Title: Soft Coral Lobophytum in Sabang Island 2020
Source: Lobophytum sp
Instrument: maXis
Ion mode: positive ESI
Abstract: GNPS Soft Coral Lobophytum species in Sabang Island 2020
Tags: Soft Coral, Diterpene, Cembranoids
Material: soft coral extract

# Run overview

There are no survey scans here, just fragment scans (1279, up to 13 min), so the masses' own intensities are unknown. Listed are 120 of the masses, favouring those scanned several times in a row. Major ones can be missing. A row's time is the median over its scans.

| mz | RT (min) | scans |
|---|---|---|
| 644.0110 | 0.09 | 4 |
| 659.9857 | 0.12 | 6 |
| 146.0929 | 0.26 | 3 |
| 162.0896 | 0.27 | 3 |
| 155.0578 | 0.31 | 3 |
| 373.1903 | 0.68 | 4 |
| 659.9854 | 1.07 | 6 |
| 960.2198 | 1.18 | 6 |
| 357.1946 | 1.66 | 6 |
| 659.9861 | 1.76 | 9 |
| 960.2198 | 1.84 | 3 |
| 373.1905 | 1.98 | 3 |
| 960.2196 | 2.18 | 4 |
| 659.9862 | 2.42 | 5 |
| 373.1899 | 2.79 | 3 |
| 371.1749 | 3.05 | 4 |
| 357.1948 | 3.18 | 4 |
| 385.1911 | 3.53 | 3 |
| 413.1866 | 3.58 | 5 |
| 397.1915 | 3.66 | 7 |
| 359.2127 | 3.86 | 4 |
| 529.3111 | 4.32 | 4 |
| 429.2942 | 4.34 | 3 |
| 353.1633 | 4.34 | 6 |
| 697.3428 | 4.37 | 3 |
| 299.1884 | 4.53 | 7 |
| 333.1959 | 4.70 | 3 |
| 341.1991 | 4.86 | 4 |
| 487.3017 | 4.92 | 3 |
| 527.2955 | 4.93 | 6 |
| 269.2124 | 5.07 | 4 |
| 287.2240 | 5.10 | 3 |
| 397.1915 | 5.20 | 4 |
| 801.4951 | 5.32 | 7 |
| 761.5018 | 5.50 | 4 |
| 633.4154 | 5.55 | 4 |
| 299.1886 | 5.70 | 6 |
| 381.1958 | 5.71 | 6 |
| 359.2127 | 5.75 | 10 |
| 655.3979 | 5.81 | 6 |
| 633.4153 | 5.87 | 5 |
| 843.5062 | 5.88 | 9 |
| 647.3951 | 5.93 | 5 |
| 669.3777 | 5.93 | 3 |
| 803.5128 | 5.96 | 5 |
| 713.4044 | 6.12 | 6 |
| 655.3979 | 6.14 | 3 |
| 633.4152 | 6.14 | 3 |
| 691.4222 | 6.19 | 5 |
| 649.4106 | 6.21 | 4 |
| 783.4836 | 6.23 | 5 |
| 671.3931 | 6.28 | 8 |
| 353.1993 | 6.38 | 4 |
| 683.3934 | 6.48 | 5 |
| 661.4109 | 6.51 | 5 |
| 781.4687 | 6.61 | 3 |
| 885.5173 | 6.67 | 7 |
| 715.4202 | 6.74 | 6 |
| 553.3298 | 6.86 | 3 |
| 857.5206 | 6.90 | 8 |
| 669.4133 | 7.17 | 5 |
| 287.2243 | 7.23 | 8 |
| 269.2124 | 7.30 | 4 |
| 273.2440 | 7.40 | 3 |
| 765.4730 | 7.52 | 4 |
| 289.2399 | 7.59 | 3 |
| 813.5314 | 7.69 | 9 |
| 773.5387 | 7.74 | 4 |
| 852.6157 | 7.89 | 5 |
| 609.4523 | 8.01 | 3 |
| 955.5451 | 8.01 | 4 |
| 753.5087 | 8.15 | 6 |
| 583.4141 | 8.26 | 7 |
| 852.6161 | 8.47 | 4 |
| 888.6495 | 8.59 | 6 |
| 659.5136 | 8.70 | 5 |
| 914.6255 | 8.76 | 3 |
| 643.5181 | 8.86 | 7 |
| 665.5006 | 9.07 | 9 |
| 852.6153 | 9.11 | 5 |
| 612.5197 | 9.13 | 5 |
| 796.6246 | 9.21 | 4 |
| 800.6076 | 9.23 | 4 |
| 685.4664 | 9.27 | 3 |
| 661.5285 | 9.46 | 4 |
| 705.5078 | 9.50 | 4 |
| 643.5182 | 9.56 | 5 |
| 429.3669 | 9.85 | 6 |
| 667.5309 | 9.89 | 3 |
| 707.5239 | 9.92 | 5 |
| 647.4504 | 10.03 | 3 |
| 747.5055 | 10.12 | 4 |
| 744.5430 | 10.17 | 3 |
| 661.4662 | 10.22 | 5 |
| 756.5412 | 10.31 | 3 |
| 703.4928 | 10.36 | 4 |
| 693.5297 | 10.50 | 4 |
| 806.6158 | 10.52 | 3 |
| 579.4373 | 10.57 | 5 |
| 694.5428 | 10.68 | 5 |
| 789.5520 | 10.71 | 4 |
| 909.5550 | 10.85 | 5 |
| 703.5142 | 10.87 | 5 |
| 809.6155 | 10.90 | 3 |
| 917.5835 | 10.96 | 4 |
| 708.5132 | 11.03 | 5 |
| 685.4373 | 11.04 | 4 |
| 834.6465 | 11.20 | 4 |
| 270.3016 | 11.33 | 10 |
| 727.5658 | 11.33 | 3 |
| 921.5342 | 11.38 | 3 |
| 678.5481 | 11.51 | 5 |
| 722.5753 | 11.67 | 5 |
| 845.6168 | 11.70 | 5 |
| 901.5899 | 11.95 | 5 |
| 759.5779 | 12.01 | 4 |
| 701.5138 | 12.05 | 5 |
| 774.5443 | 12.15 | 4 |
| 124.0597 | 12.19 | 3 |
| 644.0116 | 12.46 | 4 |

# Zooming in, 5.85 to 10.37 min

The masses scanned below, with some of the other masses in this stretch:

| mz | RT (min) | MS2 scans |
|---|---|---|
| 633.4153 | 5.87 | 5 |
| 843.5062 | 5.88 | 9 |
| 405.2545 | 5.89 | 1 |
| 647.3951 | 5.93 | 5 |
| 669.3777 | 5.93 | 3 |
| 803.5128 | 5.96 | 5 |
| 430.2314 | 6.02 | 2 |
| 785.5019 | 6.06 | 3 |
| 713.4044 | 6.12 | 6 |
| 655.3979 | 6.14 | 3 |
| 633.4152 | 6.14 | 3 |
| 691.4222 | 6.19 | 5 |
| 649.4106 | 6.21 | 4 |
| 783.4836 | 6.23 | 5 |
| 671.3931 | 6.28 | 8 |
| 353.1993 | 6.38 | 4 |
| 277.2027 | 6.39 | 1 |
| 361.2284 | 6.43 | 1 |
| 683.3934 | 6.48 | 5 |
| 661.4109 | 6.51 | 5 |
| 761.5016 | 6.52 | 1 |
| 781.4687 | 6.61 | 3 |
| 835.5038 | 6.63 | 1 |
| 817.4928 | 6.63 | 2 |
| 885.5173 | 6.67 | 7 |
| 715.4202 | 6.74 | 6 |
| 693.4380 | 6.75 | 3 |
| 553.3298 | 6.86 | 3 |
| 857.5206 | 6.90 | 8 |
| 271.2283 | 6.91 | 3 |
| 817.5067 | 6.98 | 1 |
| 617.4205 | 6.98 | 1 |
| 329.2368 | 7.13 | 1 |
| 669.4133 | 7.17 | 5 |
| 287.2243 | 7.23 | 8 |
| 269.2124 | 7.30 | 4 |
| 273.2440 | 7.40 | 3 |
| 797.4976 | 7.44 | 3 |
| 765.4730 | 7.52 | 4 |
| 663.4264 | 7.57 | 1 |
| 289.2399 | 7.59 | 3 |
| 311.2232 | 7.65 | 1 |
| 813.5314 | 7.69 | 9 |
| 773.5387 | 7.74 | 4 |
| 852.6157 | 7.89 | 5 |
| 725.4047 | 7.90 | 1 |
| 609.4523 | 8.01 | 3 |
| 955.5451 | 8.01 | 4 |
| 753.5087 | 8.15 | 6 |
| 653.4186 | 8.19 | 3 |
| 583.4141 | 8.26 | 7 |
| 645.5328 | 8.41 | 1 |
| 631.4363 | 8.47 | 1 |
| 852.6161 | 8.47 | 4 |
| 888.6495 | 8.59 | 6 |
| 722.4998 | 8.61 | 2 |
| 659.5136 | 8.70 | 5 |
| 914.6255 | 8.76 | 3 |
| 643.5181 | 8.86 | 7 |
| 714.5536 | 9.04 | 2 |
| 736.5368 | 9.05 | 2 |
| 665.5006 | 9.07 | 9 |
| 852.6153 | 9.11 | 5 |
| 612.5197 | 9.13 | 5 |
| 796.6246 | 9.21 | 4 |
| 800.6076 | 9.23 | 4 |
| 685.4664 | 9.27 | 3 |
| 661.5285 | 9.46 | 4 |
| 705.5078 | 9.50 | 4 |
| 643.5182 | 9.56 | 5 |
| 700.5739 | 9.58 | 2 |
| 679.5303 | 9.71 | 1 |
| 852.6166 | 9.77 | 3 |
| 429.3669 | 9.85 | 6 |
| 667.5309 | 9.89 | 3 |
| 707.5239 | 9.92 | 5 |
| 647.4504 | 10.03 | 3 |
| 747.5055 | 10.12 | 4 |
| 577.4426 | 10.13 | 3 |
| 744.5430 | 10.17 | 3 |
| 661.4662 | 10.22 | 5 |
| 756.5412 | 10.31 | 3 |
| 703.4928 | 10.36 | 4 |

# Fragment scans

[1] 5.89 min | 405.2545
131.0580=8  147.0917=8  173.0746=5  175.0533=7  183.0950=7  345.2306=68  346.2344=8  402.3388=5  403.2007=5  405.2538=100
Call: By mass alone: 147.0917 C9H11N2+.

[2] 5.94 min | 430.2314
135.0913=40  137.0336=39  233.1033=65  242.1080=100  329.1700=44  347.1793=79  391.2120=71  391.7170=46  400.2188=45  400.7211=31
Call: By mass alone: 135.0913 C8H11N2+.

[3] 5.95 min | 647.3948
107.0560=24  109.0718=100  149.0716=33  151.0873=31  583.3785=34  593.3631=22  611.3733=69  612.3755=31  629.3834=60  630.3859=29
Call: Neutral losses: H2O to 629.3834, 2 H2O to 611.3733, 3 H2O to 593.3631, CH2O2 + H2O to 583.3785.

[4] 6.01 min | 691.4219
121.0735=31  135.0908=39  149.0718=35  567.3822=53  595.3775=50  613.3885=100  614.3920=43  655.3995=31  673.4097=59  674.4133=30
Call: Neutral losses: H2O to 673.4097, 2 H2O to 655.3995.

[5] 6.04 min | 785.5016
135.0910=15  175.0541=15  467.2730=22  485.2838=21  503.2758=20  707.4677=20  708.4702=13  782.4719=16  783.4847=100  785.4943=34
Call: No annotation.

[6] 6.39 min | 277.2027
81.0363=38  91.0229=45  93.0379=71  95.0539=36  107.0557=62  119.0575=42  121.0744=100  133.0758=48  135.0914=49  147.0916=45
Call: By mass alone: 147.0916 C9H11N2+, 135.0914 C8H11N2+, 133.0758 C8H9N2+.

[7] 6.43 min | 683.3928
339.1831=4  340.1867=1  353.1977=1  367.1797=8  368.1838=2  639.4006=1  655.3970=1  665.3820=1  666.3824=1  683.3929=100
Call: Neutral losses: H2O to 665.3820, CO to 655.3970, CO2 to 639.4006.

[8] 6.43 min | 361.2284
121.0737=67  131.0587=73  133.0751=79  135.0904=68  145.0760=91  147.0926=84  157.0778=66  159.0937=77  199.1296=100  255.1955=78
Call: By mass alone: 145.0760 C9H9N2+.

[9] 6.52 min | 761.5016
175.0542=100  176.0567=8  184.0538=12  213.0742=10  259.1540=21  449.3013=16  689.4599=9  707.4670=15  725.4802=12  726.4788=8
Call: Neutral losses: 2 H2O to 725.4802, 3 H2O to 707.4670.

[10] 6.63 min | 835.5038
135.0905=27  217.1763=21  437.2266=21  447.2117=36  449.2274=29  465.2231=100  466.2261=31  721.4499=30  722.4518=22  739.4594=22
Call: No annotation.

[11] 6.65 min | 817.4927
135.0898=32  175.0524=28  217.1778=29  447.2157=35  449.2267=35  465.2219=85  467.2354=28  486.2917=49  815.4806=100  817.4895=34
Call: No annotation.

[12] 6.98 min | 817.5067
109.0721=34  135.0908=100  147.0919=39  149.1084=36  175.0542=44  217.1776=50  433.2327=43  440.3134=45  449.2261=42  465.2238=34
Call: By mass alone: 147.0919 C9H11N2+.

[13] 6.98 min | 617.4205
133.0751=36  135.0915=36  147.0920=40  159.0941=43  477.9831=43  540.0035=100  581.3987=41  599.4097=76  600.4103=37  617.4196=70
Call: Neutral losses: H2O to 599.4097, 2 H2O to 581.3987. By mass alone: 147.0920 C9H11N2+, 135.0915 C8H11N2+.

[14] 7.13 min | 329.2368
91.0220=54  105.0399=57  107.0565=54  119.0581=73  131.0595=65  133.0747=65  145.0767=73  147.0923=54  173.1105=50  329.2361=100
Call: Unassigned.

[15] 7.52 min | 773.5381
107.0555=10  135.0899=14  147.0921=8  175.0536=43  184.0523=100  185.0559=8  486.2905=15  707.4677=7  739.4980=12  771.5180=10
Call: By mass alone: 147.0921 C9H11N2+.

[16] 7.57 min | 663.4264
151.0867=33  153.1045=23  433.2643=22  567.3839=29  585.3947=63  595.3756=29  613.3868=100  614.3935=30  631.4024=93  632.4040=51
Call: Likely formula C41H58O7 ([M+H]+, ion C41H59O7+).

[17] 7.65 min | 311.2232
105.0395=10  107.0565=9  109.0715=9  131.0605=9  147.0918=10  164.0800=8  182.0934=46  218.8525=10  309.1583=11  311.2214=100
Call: By mass alone: 147.0918 C9H11N2+, 131.0605 C8H7N2+.

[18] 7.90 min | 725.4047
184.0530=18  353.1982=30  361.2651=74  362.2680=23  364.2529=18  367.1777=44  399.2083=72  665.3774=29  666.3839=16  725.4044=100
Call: Unassigned.

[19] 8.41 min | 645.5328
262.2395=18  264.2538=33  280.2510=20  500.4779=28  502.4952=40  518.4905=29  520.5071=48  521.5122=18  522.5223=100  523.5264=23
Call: Ranked ion formulas (unconfirmed): C38H69N4O4+, score 0.18.

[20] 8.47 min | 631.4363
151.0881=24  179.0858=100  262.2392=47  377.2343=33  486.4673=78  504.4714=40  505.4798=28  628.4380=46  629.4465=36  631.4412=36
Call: No confident match or formula.

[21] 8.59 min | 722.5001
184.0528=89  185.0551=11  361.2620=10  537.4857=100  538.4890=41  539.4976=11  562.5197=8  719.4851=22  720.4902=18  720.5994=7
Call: Fragments are those of a phosphatidylserine. Mass fits PS 31:0, C37H72NO10P, as [M+H]+.
Assigned peaks:
562.5197: C36H68NO3+

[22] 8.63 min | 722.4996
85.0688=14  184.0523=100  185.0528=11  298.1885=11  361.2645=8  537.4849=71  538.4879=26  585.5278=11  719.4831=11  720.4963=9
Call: Level 3: PS 31:0 | C37H72NO10P | [M+H]+.

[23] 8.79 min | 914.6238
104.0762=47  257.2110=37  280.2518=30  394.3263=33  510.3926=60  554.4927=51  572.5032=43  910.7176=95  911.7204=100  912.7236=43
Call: Not annotated.

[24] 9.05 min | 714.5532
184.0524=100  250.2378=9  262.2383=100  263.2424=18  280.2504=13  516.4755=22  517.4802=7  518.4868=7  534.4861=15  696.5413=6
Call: Probably HexCer 34:2;O3, C40H75NO9, as [M+H]+.
Assigned peaks:
696.5413: C40H74NO8+ (H2O lost)
262.2383: C14H32NO3+
184.0524: C12H8O2+•

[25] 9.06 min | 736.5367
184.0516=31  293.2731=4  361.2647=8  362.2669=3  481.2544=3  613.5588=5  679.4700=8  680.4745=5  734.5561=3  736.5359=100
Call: Appears at about the same time as scan 24, and together they fit one molecule, C40H75NO9, as [M+H]+ there and [M+Na]+ here. The ion is then C40H75NNaO9+.

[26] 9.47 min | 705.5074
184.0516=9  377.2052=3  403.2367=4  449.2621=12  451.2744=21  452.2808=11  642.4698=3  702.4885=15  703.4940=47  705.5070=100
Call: No confident match or formula.

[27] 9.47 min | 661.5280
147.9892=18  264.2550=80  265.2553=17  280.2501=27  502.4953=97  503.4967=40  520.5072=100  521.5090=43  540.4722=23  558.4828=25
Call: Lipid PE-Cer 34:1;O2 (C36H73N2O6P, [M+H]+); chains and positions are not fixed.
Assigned peaks:
520.5072: C34H66NO2+

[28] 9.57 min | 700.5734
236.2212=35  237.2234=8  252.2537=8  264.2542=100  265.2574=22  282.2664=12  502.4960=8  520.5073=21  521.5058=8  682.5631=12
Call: Best ion formula, uncertain: C40H78NO8+. Some main peaks are unassigned, so the spectrum may be mixed.

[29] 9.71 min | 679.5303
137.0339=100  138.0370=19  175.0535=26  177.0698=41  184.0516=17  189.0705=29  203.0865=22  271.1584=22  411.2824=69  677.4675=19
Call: Unknown.

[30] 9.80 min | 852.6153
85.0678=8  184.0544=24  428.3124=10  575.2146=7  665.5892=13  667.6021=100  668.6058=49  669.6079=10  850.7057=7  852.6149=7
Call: Best ion formula, uncertain: C48H87NO9P+.
Assigned peaks:
852.6149: C48H87NO9P+ precursor
667.6021: C45H79O3+
428.3124: C20H47NO6P+

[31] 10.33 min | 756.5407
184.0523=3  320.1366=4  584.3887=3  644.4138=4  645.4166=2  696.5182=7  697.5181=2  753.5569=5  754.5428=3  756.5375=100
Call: Neutral losses: C2H4O2 to 696.5182.

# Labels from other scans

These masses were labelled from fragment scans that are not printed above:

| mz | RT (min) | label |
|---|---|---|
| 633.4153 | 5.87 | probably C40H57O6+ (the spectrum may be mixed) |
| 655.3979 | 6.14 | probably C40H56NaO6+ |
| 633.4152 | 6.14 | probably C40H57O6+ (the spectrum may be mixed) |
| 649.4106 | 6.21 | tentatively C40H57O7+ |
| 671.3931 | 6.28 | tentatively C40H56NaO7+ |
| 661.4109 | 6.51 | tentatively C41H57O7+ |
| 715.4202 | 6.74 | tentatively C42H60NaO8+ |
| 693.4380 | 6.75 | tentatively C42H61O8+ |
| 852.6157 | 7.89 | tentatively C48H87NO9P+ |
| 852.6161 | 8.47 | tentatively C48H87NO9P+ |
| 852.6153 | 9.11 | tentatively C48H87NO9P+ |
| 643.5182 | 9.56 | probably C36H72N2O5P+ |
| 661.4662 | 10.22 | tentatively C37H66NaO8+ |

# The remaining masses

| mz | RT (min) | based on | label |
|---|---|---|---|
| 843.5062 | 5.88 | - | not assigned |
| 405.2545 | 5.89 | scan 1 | not assigned |
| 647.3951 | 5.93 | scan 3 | not assigned |
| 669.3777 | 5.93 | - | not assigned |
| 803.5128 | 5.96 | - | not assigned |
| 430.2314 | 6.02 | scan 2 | not assigned |
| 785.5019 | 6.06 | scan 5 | not assigned |
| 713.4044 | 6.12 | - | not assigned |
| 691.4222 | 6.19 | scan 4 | not assigned |
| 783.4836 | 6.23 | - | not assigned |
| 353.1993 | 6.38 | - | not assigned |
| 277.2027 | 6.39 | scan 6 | not assigned |
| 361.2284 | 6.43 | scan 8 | not assigned |
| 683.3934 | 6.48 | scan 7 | not assigned |
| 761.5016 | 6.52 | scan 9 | not assigned |
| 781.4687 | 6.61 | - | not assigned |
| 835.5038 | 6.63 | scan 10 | not assigned |
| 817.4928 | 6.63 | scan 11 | not assigned |
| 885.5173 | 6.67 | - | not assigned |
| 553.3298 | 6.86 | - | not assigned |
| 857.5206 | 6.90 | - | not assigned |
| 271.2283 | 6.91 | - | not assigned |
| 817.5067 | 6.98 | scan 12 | not assigned |
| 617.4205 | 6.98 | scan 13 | not assigned |
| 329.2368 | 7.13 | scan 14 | not assigned |
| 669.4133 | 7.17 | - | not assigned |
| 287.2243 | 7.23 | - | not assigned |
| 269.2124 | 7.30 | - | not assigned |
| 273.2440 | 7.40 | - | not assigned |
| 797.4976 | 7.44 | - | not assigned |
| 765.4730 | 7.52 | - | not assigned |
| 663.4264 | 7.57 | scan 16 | probably C41H58O7 [M+H]+ |
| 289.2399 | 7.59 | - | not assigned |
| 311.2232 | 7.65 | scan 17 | not assigned |
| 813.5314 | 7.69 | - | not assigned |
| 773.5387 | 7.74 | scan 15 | not assigned |
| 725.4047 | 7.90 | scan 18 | not assigned |
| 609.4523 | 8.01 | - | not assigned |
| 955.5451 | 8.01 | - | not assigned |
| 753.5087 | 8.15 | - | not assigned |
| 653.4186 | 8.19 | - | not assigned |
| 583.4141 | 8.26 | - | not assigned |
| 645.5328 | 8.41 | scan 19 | not assigned |
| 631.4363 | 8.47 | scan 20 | not assigned |
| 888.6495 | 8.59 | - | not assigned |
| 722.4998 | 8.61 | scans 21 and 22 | PS 31:0, C37H72NO10P [M+H]+ |
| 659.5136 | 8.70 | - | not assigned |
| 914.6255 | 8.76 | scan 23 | not assigned |
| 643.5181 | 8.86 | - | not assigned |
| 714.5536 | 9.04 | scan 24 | likely HexCer 34:2;O3, C40H75NO9 [M+H]+ |
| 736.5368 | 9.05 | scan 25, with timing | probably [M+Na]+ of the molecule that gives 714.5536 (likely HexCer 34:2;O3) |
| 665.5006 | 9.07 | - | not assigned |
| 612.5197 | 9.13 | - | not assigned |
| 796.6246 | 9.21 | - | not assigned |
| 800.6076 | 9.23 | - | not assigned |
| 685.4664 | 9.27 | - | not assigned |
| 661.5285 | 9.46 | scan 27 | PE-Cer 34:1;O2, C36H73N2O6P [M+H]+ |
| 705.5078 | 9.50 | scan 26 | not assigned |
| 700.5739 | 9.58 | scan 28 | tentatively C40H78NO8+ (the spectrum may be mixed) |
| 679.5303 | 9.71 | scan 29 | not assigned |
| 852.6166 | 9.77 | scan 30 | tentatively C48H87NO9P+ |
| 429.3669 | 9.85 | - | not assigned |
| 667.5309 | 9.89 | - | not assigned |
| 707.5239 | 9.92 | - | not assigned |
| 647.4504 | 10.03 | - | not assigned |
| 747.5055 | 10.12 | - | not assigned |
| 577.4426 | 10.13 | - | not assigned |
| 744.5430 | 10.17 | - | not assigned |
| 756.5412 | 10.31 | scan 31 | not assigned |
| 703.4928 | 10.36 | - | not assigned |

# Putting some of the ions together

- At 9.04 min, 2 masses probably come from one molecule, likely HexCer 34:2;O3 (C40H75NO9): 714.5536 [M+H]+ and 736.5368 [M+Na]+.